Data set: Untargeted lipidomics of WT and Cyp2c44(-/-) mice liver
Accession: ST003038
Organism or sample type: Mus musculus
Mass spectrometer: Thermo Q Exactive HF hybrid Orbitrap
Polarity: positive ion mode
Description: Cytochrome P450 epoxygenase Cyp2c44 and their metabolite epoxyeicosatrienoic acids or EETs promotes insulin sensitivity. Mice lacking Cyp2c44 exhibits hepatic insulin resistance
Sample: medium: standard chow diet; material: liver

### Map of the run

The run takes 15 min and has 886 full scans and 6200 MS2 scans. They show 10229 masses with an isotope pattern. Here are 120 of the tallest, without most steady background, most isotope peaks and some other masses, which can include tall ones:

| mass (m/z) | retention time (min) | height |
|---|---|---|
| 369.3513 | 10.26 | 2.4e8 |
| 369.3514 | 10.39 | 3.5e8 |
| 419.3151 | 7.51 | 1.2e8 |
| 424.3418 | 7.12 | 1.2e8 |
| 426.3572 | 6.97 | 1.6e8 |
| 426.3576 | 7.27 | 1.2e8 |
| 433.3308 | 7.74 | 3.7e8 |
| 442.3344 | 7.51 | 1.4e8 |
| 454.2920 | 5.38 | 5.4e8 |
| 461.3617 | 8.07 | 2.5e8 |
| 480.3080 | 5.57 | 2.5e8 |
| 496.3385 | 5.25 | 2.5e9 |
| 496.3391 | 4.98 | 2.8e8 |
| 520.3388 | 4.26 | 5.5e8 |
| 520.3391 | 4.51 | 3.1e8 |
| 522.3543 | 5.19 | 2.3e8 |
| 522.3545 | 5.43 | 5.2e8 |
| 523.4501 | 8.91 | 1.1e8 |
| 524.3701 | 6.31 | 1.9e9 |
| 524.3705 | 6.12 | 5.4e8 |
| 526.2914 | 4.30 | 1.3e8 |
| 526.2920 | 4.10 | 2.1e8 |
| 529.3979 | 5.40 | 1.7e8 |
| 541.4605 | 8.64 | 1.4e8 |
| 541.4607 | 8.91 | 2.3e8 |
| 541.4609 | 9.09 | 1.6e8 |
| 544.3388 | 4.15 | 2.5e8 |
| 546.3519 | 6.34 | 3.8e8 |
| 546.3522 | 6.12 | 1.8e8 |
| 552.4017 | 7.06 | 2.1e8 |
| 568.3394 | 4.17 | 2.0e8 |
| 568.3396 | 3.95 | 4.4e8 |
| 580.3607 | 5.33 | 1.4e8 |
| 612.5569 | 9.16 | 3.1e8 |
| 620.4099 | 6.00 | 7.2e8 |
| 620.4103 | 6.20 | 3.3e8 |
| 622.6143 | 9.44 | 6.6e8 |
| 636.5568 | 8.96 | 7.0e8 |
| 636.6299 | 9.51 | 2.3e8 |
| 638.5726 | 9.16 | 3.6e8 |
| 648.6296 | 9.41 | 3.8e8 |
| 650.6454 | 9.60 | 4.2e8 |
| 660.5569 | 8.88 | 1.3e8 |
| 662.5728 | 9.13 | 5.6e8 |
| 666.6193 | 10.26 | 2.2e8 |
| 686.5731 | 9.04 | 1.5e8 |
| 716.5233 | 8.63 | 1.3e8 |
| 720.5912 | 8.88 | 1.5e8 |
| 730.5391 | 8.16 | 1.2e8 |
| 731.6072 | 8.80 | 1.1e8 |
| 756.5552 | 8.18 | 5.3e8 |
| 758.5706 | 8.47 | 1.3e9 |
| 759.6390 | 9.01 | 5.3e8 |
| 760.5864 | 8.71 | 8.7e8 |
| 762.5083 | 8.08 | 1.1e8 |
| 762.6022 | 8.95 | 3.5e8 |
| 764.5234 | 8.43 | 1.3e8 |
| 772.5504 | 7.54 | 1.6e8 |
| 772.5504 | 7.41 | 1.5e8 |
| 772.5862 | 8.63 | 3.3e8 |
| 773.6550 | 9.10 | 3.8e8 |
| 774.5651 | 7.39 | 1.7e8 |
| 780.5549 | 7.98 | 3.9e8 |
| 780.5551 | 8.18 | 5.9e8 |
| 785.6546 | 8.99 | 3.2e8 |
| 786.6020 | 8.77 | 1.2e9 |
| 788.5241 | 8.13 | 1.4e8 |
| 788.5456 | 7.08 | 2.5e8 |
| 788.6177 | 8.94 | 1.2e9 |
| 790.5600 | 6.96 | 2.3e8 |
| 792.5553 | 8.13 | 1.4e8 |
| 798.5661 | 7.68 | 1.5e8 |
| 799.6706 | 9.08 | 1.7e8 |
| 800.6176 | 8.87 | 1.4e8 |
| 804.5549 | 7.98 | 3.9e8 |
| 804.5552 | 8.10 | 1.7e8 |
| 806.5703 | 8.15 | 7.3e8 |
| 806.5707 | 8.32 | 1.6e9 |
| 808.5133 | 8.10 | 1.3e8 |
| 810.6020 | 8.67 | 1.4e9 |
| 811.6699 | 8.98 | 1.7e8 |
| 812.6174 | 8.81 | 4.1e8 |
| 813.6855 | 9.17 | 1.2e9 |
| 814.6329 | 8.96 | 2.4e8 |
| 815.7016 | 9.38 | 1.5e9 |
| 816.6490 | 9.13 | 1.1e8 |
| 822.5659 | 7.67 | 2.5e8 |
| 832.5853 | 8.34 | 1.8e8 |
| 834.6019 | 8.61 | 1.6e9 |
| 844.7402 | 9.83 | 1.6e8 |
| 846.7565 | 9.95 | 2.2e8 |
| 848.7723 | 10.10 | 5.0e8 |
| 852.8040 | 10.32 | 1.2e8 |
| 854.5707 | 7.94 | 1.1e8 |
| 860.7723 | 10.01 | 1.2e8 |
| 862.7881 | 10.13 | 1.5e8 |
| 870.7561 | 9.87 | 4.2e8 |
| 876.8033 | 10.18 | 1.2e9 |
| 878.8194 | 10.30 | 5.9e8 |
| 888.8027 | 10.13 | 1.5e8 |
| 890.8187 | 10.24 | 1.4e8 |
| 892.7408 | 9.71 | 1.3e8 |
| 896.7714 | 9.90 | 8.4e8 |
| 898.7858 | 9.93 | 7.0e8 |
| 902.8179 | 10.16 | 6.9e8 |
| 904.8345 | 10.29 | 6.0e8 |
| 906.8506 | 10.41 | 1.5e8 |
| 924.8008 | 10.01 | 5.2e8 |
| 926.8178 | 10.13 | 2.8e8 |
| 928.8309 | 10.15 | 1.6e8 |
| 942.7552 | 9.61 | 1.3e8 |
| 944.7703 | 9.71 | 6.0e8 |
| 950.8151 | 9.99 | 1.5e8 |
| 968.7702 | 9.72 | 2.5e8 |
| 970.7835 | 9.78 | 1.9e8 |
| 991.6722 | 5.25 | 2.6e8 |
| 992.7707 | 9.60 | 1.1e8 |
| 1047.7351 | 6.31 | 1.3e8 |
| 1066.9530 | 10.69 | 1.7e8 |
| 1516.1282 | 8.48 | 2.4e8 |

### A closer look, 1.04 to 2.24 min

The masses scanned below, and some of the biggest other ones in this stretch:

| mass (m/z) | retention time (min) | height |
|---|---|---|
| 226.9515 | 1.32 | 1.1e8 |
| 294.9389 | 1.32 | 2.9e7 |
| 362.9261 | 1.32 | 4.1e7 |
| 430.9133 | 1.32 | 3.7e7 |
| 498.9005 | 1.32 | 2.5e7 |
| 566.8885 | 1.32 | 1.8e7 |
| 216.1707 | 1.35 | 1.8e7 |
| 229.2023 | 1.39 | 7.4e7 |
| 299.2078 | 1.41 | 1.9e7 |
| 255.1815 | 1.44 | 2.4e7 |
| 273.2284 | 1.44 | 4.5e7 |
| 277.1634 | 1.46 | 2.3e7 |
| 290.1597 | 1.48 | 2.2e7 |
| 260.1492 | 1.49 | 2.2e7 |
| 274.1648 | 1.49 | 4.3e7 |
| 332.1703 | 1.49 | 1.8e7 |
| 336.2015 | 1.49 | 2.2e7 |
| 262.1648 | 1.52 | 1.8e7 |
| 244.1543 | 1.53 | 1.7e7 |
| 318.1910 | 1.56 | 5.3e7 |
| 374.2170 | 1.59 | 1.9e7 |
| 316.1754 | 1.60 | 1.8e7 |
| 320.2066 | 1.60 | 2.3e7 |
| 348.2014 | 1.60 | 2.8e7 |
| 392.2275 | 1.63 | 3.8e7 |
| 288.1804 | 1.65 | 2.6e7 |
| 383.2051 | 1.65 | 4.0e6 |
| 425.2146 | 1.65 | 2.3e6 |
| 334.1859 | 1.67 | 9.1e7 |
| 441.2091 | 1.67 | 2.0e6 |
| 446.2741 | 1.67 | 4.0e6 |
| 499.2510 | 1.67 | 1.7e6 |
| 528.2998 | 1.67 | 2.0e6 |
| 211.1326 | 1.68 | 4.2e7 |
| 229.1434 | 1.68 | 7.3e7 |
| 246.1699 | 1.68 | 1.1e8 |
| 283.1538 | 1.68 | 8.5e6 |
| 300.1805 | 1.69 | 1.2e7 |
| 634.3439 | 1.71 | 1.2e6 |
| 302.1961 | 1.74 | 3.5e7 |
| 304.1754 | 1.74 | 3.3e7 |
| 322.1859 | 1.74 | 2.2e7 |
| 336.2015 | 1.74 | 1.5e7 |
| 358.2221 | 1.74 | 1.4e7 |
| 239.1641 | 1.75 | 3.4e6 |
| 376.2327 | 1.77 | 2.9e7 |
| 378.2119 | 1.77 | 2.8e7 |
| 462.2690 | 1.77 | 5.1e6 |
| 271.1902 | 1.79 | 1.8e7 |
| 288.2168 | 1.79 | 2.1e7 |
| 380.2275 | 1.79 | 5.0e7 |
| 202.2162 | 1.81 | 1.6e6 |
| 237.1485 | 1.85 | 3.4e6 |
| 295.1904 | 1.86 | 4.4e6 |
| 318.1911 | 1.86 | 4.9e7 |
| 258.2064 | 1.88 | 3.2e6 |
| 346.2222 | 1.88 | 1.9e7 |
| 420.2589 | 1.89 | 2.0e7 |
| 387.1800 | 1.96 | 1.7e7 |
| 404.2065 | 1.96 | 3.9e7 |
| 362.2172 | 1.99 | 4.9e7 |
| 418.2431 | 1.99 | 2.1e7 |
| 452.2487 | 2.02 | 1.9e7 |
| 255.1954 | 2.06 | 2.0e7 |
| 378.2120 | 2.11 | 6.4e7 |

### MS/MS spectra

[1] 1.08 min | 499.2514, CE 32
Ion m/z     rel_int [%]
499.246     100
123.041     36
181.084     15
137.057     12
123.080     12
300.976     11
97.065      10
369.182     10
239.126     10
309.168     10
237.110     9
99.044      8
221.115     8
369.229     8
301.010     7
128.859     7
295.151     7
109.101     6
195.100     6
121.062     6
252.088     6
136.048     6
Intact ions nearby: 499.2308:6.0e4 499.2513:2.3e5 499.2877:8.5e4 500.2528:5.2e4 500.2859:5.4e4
Fragments with one fitting formula: 109.101 C8H13+. Tentative formulas, best first: C23H40NaO10+, score 0.16.

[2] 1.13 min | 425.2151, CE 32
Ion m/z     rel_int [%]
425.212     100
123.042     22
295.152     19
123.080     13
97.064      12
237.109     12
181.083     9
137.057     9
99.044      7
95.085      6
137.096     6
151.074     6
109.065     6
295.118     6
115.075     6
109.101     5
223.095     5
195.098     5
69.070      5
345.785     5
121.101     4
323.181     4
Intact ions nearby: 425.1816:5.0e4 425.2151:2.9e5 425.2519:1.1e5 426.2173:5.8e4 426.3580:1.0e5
C20H34NaO8+; most likely C20H34O8 as [M+Na]+. No structure assigned.
Annotated peaks: 425.212 C20H34NaO8+ (precursor); 323.181 C16H28NaO5+; 237.109 C11H18NaO4+; 195.098 C9H16NaO3+; 181.083 C8H14NaO3+; 151.074 C9H11O2+; 137.096 C9H13O+; 137.057 C6H10NaO2+; 123.042 C5H8NaO2+; 115.075 C6H11O2+; 109.101 C8H13+; 109.065 C7H9O+; 99.044 C5H7O2+; 97.064 C6H9O+; 95.085 C7H11+; 69.070 C5H9+

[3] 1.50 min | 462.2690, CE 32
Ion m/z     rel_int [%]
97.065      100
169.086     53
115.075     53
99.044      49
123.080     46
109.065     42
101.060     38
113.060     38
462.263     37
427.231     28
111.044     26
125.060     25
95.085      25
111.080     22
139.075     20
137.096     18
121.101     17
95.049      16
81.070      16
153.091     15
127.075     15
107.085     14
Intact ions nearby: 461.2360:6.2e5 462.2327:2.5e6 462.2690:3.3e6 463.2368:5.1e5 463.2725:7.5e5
Mass differences fit H2O + NH3 to 427.231. Tentative formulas, best first: C22H40NO9+, score 0.73. Assuming C22H40NO9+: assigned product ions: 427.231 C22H35O8+, 169.086 C9H13O3+, 153.091 C9H13O2+, 139.075 C8H11O2+, 137.096 C9H13O+, 127.075 C7H11O2+, 125.060 C7H9O2+, 115.075 C6H11O2+, 113.060 C6H9O2+, 111.080 C7H11O+, 111.044 C6H7O2+, 109.065 C7H9O+, 107.085 C8H11+, 101.060 C5H9O2+, 99.044 C5H7O2+, 97.065 C6H9O+, 95.085 C7H11+, 95.049 C6H7O+, 81.070 C6H9+.

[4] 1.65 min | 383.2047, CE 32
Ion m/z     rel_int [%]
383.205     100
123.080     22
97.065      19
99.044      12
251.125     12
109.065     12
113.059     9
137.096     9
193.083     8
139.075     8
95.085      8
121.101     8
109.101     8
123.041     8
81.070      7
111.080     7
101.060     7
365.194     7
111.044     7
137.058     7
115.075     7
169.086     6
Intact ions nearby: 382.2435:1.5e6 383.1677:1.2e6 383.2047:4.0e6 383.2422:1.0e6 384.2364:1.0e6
Ion formula probably C18H32NaO7+. This scan alone may not settle the call.
Annotated peaks: 383.205 C18H32NaO7+ (precursor); 365.194 C18H30NaO6+; 251.125 C12H20NaO4+; 193.083 C9H14NaO3+; 169.086 C9H13O3+; 139.075 C8H11O2+; 137.096 C9H13O+; 137.058 C6H10NaO2+; 123.041 C5H8NaO2+; 115.075 C6H11O2+; 113.059 C6H9O2+; 111.080 C7H11O+; 111.044 C6H7O2+; 109.101 C8H13+; 109.065 C7H9O+; 101.060 C5H9O2+; 99.044 C5H7O2+; 97.065 C6H9O+; 95.085 C7H11+; 81.070 C6H9+

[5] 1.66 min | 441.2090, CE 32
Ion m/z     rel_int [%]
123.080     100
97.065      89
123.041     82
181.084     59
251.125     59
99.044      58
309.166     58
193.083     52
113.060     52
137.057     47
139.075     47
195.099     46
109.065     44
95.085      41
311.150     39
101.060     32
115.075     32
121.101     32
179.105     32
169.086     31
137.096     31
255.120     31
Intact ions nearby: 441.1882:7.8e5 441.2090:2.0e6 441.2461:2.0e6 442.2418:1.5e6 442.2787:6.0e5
C20H34NaO9+; most likely C20H34O9 as [M+Na]+. No structure assigned. This ion alone may not settle the call. The spectrum may be mixed.
Annotated peaks: 311.150 C16H23O6+; 309.166 C15H26NaO5+; 255.120 C11H20NaO5+; 251.125 C12H20NaO4+; 195.099 C9H16NaO3+; 193.083 C9H14NaO3+; 181.084 C8H14NaO3+; 179.105 C11H15O2+; 169.086 C9H13O3+; 139.075 C8H11O2+; 137.096 C9H13O+; 137.057 C6H10NaO2+; 123.041 C5H8NaO2+; 115.075 C6H11O2+; 113.060 C6H9O2+; 109.065 C7H9O+; 101.060 C5H9O2+; 99.044 C5H7O2+; 97.065 C6H9O+; 95.085 C7H11+

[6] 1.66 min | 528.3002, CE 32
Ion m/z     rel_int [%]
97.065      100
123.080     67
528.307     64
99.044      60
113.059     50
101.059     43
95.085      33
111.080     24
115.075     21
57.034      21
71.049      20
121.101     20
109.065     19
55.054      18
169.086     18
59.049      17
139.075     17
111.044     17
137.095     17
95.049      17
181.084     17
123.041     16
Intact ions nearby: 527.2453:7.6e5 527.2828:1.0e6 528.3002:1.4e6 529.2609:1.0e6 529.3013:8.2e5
Fragments with one fitting formula: 95.085 C7H11+, 59.049 C3H7O+, 57.034 C3H5O+, 55.054 C4H7+. Tentative formulas, best first: C27H46NO7S+, score 0.42.

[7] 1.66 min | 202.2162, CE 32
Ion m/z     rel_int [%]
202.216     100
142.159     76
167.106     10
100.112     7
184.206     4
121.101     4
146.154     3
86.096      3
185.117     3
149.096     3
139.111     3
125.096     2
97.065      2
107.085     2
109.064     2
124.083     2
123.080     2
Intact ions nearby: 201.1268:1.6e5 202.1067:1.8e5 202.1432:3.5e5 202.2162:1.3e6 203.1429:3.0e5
C12H28NO+; most likely C12H27NO as [M+H]+. No structure assigned.
Annotated peaks: 202.216 C12H28NO+ (precursor); 184.206 C12H26N+; 146.154 C8H20NO+; 142.159 C9H20N+; 100.112 C6H14N+
Candidates for C12H27NO [M+H]+, with the chance of each: 4-(dibutylamino)butan-2-ol, CCCCN(CCCC)CCC(C)O (in silico): 0.16; none of these: 0.84

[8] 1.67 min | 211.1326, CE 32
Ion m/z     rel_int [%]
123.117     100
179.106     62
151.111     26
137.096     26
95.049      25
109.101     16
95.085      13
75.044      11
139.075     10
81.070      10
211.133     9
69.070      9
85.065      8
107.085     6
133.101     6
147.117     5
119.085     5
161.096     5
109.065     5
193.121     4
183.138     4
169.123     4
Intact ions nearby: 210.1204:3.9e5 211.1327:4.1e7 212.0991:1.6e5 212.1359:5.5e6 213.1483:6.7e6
The ion is C12H19O3+.
Annotated peaks: 211.133 C12H19O3+ (precursor); 193.121 C12H17O2+; 183.138 C11H19O2+; 179.106 C11H15O2+; 161.096 C11H13O+; 151.111 C10H15O+; 147.117 C11H15+; 139.075 C8H11O2+; 137.096 C9H13O+; 133.101 C10H13+; 119.085 C9H11+; 109.101 C8H13+; 109.065 C7H9O+; 107.085 C8H11+; 95.085 C7H11+; 95.049 C6H7O+; 85.065 C5H9O+; 81.070 C6H9+; 75.044 C3H7O2+; 69.070 C5H9+

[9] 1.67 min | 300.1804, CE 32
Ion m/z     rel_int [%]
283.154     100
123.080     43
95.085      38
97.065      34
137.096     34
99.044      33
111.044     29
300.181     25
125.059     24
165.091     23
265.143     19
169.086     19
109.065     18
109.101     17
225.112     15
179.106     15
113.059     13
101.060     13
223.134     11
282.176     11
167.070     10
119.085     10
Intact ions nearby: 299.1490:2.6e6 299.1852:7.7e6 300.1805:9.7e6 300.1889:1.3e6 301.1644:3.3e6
C15H26NO5+; most likely C15H22O5 as [M+NH4]+. No structure assigned.
Annotated peaks: 300.181 C15H26NO5+ (precursor); 283.154 C15H23O5+; 265.143 C15H21O4+; 225.112 C12H17O4+; 223.134 C13H19O3+; 179.106 C11H15O2+; 169.086 C9H13O3+; 167.070 C9H11O3+; 165.091 C10H13O2+; 137.096 C9H13O+; 125.059 C7H9O2+; 119.085 C9H11+; 113.059 C6H9O2+; 111.044 C6H7O2+; 109.101 C8H13+; 109.065 C7H9O+; 101.060 C5H9O2+; 99.044 C5H7O2+; 97.065 C6H9O+; 95.085 C7H11+

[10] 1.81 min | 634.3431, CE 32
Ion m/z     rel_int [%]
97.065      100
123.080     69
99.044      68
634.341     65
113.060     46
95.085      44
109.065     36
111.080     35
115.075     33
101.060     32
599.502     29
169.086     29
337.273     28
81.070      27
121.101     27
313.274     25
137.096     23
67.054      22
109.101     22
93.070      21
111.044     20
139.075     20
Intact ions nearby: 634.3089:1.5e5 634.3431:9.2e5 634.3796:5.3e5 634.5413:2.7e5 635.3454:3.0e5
Fragments with one fitting formula: 109.101 C8H13+, 95.085 C7H11+, 93.070 C7H9+, 81.070 C6H9+, 67.054 C5H7+. Tentative formulas, best first: C30H52NO13+, score 0.15. The spectrum may be mixed.

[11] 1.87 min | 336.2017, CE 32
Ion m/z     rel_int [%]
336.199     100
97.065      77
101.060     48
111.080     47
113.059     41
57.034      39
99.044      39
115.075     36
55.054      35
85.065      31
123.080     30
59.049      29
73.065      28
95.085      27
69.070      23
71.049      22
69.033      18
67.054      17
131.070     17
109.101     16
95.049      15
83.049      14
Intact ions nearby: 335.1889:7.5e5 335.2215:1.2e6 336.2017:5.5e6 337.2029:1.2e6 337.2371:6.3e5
C15H30NO7+; most likely C15H26O7 as [M+NH4]+. No structure assigned.
Annotated peaks: 336.199 C15H30NO7+ (precursor); 131.070 C6H11O3+; 115.075 C6H11O2+; 113.059 C6H9O2+; 111.080 C7H11O+; 109.101 C8H13+; 101.060 C5H9O2+; 99.044 C5H7O2+; 97.065 C6H9O+; 95.085 C7H11+; 95.049 C6H7O+; 85.065 C5H9O+; 83.049 C5H7O+; 73.065 C4H9O+; 71.049 C4H7O+; 69.070 C5H9+; 69.033 C4H5O+; 67.054 C5H7+; 59.049 C3H7O+; 57.034 C3H5O+; 55.054 C4H7+

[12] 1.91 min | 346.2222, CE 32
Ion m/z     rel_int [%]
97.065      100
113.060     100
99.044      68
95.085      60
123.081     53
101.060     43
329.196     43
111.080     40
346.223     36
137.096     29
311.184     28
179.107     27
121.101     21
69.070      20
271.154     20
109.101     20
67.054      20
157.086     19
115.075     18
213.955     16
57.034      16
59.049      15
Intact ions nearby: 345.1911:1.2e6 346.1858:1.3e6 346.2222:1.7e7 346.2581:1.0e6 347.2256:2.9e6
C17H32NO6+; most likely C17H28O6 as [M+NH4]+. No structure assigned.
Annotated peaks: 346.223 C17H32NO6+ (precursor); 329.196 C17H29O6+; 311.184 C17H27O5+; 271.154 C14H23O5+; 179.107 C11H15O2+; 157.086 C8H13O3+; 137.096 C9H13O+; 115.075 C6H11O2+; 113.060 C6H9O2+; 111.080 C7H11O+; 109.101 C8H13+; 101.060 C5H9O2+; 99.044 C5H7O2+; 97.065 C6H9O+; 95.085 C7H11+; 69.070 C5H9+; 67.054 C5H7+; 59.049 C3H7O+; 57.034 C3H5O+

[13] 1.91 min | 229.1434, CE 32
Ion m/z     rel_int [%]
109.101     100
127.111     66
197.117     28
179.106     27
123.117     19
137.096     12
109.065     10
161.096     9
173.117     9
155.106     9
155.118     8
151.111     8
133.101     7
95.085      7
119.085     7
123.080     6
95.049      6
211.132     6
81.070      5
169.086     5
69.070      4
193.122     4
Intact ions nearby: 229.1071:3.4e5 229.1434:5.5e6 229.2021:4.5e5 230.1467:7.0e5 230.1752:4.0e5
C12H21O4+; most likely C12H20O4 as [M+H]+. No structure assigned. Class: Keto acids and derivatives.
Annotated peaks: 211.132 C12H19O3+; 197.117 C11H17O3+; 179.106 C11H15O2+; 173.117 C9H17O3+; 169.086 C9H13O3+; 161.096 C11H13O+; 155.106 C9H15O2+; 151.111 C10H15O+; 137.096 C9H13O+; 133.101 C10H13+; 127.111 C8H15O+; 119.085 C9H11+; 109.101 C8H13+; 109.065 C7H9O+; 95.085 C7H11+; 95.049 C6H7O+; 81.070 C6H9+; 69.070 C5H9+

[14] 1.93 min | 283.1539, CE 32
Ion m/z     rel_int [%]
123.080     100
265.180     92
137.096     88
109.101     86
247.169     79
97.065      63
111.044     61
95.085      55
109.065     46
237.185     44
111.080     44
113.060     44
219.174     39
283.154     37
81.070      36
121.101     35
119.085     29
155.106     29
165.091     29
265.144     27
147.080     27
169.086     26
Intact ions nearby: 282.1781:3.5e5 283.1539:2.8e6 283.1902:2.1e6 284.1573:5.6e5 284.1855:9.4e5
This mass peaks at the same time as that of scan 9, and the two masses fit one molecule, C15H22O5, as [M+NH4]+ there and [M+H]+ here. The ion is then C15H23O5+.
Annotated peaks: 283.154 C15H23O5+ (precursor); 265.144 C15H21O4+; 169.086 C9H13O3+; 165.091 C10H13O2+; 155.106 C9H15O2+; 147.080 C10H11O+; 137.096 C9H13O+; 119.085 C9H11+; 113.060 C6H9O2+; 111.080 C7H11O+; 111.044 C6H7O2+; 109.101 C8H13+; 109.065 C7H9O+; 97.065 C6H9O+; 95.085 C7H11+; 81.070 C6H9+
Candidates for C15H22O5 [M+H]+, with the chance of each: artemisinin, CC1CCC2C(C)C(=O)OC3OC4(C)CCC1C32OO4: 0.19; CC(C=CC1(O)C2(C)COC1(C)CC(O)C2)=CC(=O)O: 0.07; Merulin C, (rel)-, CC1(C)C=CC(=O)C2(C)OOC3CC12CCC3(O)CO: 0.03; none of these: 0.71

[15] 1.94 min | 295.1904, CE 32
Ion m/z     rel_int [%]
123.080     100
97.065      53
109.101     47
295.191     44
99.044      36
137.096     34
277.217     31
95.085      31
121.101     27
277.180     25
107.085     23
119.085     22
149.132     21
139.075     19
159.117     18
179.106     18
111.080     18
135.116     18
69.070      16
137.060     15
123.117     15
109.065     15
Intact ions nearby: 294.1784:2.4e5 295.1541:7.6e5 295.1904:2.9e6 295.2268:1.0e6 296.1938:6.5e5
The ion is C17H27O4+.
Annotated peaks: 295.191 C17H27O4+ (precursor); 277.180 C17H25O3+; 179.106 C11H15O2+; 159.117 C12H15+; 149.132 C11H17+; 139.075 C8H11O2+; 137.096 C9H13O+; 137.060 C8H9O2+; 135.116 C10H15+; 119.085 C9H11+; 111.080 C7H11O+; 109.101 C8H13+; 109.065 C7H9O+; 107.085 C8H11+; 99.044 C5H7O2+; 97.065 C6H9O+; 95.085 C7H11+; 69.070 C5H9+

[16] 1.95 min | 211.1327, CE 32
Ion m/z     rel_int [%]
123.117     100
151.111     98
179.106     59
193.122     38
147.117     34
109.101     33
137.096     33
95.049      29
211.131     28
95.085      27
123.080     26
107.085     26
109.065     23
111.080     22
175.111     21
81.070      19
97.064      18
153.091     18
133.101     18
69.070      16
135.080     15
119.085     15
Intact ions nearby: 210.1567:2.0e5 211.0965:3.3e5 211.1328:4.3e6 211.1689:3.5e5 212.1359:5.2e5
Appears at about the same time as scan 13, and the two masses fit one molecule, C12H20O4, as [M+H]+ there and [M+H-H2O]+ here. The ion is then C12H19O3+.
Annotated peaks: 211.131 C12H19O3+ (precursor); 193.122 C12H17O2+; 179.106 C11H15O2+; 175.111 C12H15O+; 151.111 C10H15O+; 147.117 C11H15+; 137.096 C9H13O+; 135.080 C9H11O+; 133.101 C10H13+; 119.085 C9H11+; 111.080 C7H11O+; 109.101 C8H13+; 109.065 C7H9O+; 107.085 C8H11+; 97.064 C6H9O+; 95.085 C7H11+; 95.049 C6H7O+; 81.070 C6H9+; 69.070 C5H9+

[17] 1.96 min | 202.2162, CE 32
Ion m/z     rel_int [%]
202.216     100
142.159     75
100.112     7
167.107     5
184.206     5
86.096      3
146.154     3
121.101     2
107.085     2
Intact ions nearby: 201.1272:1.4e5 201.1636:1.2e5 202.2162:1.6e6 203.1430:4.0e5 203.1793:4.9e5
C12H28NO+; most likely C12H27NO as [M+H]+. No structure assigned.
Annotated peaks: 202.216 C12H28NO+ (precursor); 184.206 C12H26N+; 142.159 C9H20N+; 100.112 C6H14N+
Candidates for C12H27NO [M+H]+, with the chance of each: 4-(dibutylamino)butan-2-ol, CCCCN(CCCC)CCC(C)O (in silico): 0.16; none of these: 0.84

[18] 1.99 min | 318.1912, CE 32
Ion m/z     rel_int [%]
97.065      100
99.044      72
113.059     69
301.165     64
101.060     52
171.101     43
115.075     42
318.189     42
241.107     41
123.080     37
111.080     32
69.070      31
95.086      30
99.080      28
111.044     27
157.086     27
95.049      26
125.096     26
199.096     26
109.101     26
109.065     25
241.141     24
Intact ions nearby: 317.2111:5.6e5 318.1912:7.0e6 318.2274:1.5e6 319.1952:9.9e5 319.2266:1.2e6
Ion formula probably C15H28NO6+.
Annotated peaks: 318.189 C15H28NO6+ (precursor); 301.165 C15H25O6+; 241.107 C12H17O5+; 199.096 C10H15O4+; 171.101 C9H15O3+; 157.086 C8H13O3+; 125.096 C8H13O+; 115.075 C6H11O2+; 113.059 C6H9O2+; 111.080 C7H11O+; 111.044 C6H7O2+; 109.101 C8H13+; 109.065 C7H9O+; 101.060 C5H9O2+; 99.080 C6H11O+; 99.044 C5H7O2+; 97.065 C6H9O+; 95.086 C7H11+; 95.049 C6H7O+; 69.070 C5H9+

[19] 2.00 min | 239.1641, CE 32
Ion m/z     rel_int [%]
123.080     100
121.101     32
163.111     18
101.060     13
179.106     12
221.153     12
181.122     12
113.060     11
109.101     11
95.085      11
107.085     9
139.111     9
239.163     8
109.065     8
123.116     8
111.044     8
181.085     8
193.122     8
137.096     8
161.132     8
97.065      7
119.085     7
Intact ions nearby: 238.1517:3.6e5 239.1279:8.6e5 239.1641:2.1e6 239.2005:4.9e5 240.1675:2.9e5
The ion is C14H23O3+.
Annotated peaks: 239.163 C14H23O3+ (precursor); 221.153 C14H21O2+; 193.122 C12H17O2+; 181.122 C11H17O2+; 181.085 C10H13O3+; 179.106 C11H15O2+; 163.111 C11H15O+; 161.132 C12H17+; 139.111 C9H15O+; 137.096 C9H13O+; 119.085 C9H11+; 113.060 C6H9O2+; 111.044 C6H7O2+; 109.101 C8H13+; 109.065 C7H9O+; 107.085 C8H11+; 101.060 C5H9O2+; 97.065 C6H9O+; 95.085 C7H11+

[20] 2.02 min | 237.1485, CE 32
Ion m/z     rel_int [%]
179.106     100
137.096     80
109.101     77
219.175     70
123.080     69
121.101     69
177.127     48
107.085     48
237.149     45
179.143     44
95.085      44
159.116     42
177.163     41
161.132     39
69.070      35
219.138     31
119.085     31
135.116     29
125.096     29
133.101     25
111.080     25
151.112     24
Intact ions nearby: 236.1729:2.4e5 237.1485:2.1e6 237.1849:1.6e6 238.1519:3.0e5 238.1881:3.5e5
C14H21O3+; most likely C14H20O3 as [M+H]+. No structure assigned. This scan alone may not settle the call.
Annotated peaks: 237.149 C14H21O3+ (precursor); 219.138 C14H19O2+; 179.143 C12H19O+; 179.106 C11H15O2+; 177.127 C12H17O+; 161.132 C12H17+; 159.116 C12H15+; 151.112 C10H15O+; 137.096 C9H13O+; 135.116 C10H15+; 133.101 C10H13+; 125.096 C8H13O+; 119.085 C9H11+; 111.080 C7H11O+; 109.101 C8H13+; 107.085 C8H11+; 95.085 C7H11+; 69.070 C5H9+
Candidates for C14H20O3 [M+H]+, with the chance of each: CC(=O)C=C(C)C12OOC(C=C1C)CC2(C)C: 0.14; none of these: 0.86

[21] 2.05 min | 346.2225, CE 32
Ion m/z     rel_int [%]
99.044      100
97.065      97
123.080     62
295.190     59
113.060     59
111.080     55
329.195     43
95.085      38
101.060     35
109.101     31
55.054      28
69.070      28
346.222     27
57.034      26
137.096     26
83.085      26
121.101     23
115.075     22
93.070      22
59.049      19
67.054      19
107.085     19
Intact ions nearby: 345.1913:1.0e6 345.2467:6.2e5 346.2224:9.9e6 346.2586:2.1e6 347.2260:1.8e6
C17H32NO6+; most likely C17H28O6 as [M+NH4]+. No structure assigned.
Annotated peaks: 346.222 C17H32NO6+ (precursor); 329.195 C17H29O6+; 137.096 C9H13O+; 115.075 C6H11O2+; 113.060 C6H9O2+; 111.080 C7H11O+; 109.101 C8H13+; 107.085 C8H11+; 101.060 C5H9O2+; 99.044 C5H7O2+; 97.065 C6H9O+; 95.085 C7H11+; 93.070 C7H9+; 83.085 C6H11+; 69.070 C5H9+; 67.054 C5H7+; 59.049 C3H7O+; 57.034 C3H5O+; 55.054 C4H7+

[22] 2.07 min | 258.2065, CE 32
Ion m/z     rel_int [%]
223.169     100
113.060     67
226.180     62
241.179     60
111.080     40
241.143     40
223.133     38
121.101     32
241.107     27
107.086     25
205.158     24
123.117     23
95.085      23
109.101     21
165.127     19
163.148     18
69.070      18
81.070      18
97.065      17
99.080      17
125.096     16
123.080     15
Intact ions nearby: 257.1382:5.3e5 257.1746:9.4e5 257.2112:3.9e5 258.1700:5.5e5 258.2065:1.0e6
The ion is C14H28NO3+.
Annotated peaks: 241.179 C14H25O3+; 226.180 C13H24NO2+; 223.169 C14H23O2+; 205.158 C14H21O+; 165.127 C11H17O+; 163.148 C12H19+; 125.096 C8H13O+; 113.060 C6H9O2+; 111.080 C7H11O+; 109.101 C8H13+; 107.086 C8H11+; 99.080 C6H11O+; 97.065 C6H9O+; 95.085 C7H11+; 81.070 C6H9+; 69.070 C5H9+

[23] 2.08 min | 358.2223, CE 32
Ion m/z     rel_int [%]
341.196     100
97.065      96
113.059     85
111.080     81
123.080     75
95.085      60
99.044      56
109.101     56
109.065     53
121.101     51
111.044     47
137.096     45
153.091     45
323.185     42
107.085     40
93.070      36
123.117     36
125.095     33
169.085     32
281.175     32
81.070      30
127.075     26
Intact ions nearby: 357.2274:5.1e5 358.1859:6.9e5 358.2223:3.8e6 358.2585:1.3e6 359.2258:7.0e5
C18H32NO6+; most likely C18H28O6 as [M+NH4]+. No structure assigned.
Annotated peaks: 341.196 C18H29O6+; 323.185 C18H27O5+; 281.175 C16H25O4+; 169.085 C9H13O3+; 153.091 C9H13O2+; 137.096 C9H13O+; 127.075 C7H11O2+; 125.095 C8H13O+; 113.059 C6H9O2+; 111.080 C7H11O+; 111.044 C6H7O2+; 109.101 C8H13+; 109.065 C7H9O+; 107.085 C8H11+; 99.044 C5H7O2+; 97.065 C6H9O+; 95.085 C7H11+; 93.070 C7H9+; 81.070 C6H9+

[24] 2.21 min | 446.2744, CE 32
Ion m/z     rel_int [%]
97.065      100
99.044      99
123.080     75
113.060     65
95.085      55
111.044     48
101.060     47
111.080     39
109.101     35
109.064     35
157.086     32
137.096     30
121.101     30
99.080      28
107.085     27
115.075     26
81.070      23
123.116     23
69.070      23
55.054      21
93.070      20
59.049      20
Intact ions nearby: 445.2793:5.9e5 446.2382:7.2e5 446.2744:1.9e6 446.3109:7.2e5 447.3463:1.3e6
C22H40NO8+; most likely C22H36O8 as [M+NH4]+. No structure assigned.
Annotated peaks: 157.086 C8H13O3+; 137.096 C9H13O+; 115.075 C6H11O2+; 113.060 C6H9O2+; 111.080 C7H11O+; 111.044 C6H7O2+; 109.101 C8H13+; 109.064 C7H9O+; 107.085 C8H11+; 101.060 C5H9O2+; 99.080 C6H11O+; 99.044 C5H7O2+; 97.065 C6H9O+; 95.085 C7H11+; 93.070 C7H9+; 81.070 C6H9+; 69.070 C5H9+; 59.049 C3H7O+; 55.054 C4H7+

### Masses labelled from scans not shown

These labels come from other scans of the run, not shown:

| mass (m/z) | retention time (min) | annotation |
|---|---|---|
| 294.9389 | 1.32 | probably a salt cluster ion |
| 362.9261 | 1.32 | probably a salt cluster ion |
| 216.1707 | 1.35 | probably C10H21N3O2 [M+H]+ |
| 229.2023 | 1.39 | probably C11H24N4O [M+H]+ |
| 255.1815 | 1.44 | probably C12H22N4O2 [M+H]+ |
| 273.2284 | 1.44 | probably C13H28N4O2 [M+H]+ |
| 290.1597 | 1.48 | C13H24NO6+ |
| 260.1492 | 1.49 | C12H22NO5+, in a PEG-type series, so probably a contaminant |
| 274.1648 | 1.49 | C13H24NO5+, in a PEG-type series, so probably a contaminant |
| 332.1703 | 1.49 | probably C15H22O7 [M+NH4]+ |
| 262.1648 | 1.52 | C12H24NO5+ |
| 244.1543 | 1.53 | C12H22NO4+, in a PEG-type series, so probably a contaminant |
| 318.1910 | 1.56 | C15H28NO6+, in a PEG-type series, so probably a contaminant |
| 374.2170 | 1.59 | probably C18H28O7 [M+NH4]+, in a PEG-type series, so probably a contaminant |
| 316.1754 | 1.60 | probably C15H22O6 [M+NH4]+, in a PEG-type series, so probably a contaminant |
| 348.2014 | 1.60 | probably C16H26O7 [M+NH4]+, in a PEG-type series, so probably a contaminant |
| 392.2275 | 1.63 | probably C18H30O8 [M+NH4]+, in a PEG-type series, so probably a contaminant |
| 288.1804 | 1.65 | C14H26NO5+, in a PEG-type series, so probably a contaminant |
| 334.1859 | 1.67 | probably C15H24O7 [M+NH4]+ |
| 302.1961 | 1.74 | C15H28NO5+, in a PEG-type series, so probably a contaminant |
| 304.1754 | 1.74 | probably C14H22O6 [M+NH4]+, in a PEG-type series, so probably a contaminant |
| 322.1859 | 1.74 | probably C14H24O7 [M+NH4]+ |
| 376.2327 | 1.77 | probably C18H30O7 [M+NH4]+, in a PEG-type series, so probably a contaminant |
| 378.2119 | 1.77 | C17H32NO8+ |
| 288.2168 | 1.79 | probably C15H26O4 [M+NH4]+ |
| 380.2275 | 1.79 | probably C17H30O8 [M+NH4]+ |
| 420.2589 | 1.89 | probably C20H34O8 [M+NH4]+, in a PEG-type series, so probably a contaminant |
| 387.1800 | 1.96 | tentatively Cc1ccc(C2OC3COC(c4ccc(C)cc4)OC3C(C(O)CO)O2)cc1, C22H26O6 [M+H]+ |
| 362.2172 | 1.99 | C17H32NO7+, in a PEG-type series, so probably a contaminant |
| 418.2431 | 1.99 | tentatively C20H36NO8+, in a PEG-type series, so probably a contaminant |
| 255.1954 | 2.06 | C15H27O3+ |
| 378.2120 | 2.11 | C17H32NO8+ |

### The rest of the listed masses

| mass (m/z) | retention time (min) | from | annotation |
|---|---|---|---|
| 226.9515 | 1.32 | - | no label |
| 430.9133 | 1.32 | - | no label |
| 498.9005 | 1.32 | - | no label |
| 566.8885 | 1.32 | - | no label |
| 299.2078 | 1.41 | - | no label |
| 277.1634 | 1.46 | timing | probably [M+Na]+ of the molecule that gives 255.1815 (C12H22N4O2) |
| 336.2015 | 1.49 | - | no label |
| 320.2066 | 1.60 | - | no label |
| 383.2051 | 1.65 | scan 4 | tentatively C18H32NaO7+ |
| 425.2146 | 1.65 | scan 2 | probably C20H34O8 [M+Na]+ |
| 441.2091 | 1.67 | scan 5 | probably C20H34O9 [M+Na]+ (the spectrum may be mixed) |
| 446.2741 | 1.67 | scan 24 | probably C22H36O8 [M+NH4]+ |
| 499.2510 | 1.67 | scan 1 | no label |
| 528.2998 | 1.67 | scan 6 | no label |
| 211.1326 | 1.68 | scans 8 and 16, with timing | probably [M+H-H2O]+ of the molecule that gives 229.1434 (C12H20O4) |
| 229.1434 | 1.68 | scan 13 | probably C12H20O4 [M+H]+ |
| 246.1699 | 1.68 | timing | probably [M+NH4]+ of the molecule that gives 229.1434 (C12H20O4) |
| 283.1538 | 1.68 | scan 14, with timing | probably [M+H]+ of the molecule that gives 300.1805 (C15H22O5), in a PEG-type series, so probably a contaminant |
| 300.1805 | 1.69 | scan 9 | probably C15H22O5 [M+NH4]+, in a PEG-type series, so probably a contaminant |
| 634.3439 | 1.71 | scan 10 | no label |
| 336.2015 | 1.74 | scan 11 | probably C15H26O7 [M+NH4]+ |
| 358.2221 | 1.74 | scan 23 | probably C18H28O6 [M+NH4]+ |
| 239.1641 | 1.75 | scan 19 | C14H23O3+ |
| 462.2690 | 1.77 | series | probably a PEG-type polymer or detergent, in a series with steps of C2H4O |
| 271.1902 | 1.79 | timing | probably [M+H]+ of the molecule that gives 288.2168 (C15H26O4) |
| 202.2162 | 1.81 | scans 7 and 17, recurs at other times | probably C12H27NO [M+H]+ (perhaps background, or a peak's tail) |
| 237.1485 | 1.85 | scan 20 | probably C14H20O3 [M+H]+ |
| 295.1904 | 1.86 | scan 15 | C17H27O4+ |
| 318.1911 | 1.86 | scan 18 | tentatively C15H28NO6+, in a PEG-type series, so probably a contaminant |
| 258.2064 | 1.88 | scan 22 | C14H28NO3+ |
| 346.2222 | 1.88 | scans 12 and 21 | probably C17H28O6 [M+NH4]+, in a PEG-type series, so probably a contaminant |
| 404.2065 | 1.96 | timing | probably [M+NH4]+ of the molecule that gives 387.1800 (C22H26O6) |
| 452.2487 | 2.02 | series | probably a PEG-type polymer or detergent, in a series with steps of C2H4O |

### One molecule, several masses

- At 1.44 min, 2 masses probably come from one molecule, C12H22N4O2: 255.1815 [M+H]+ and 277.1634 [M+Na]+.
- At 1.68 min, 3 masses probably come from one molecule, C12H20O4: 229.1434 [M+H]+, 246.1699 [M+NH4]+ and 211.1326 [M+H-H2O]+.
- At 1.69 min, 2 masses probably come from one molecule, C15H22O5, in a PEG-type series, so probably a contaminant: 300.1805 [M+NH4]+ and 283.1538 [M+H]+.
- At 1.79 min, 2 masses probably come from one molecule, C15H26O4: 288.2168 [M+NH4]+ and 271.1902 [M+H]+.
- At 1.96 min, 2 masses probably come from one molecule, tentatively Cc1ccc(C2OC3COC(c4ccc(C)cc4)OC3C(C(O)CO)O2)cc1 (C22H26O6): 387.1800 [M+H]+ and 404.2065 [M+NH4]+.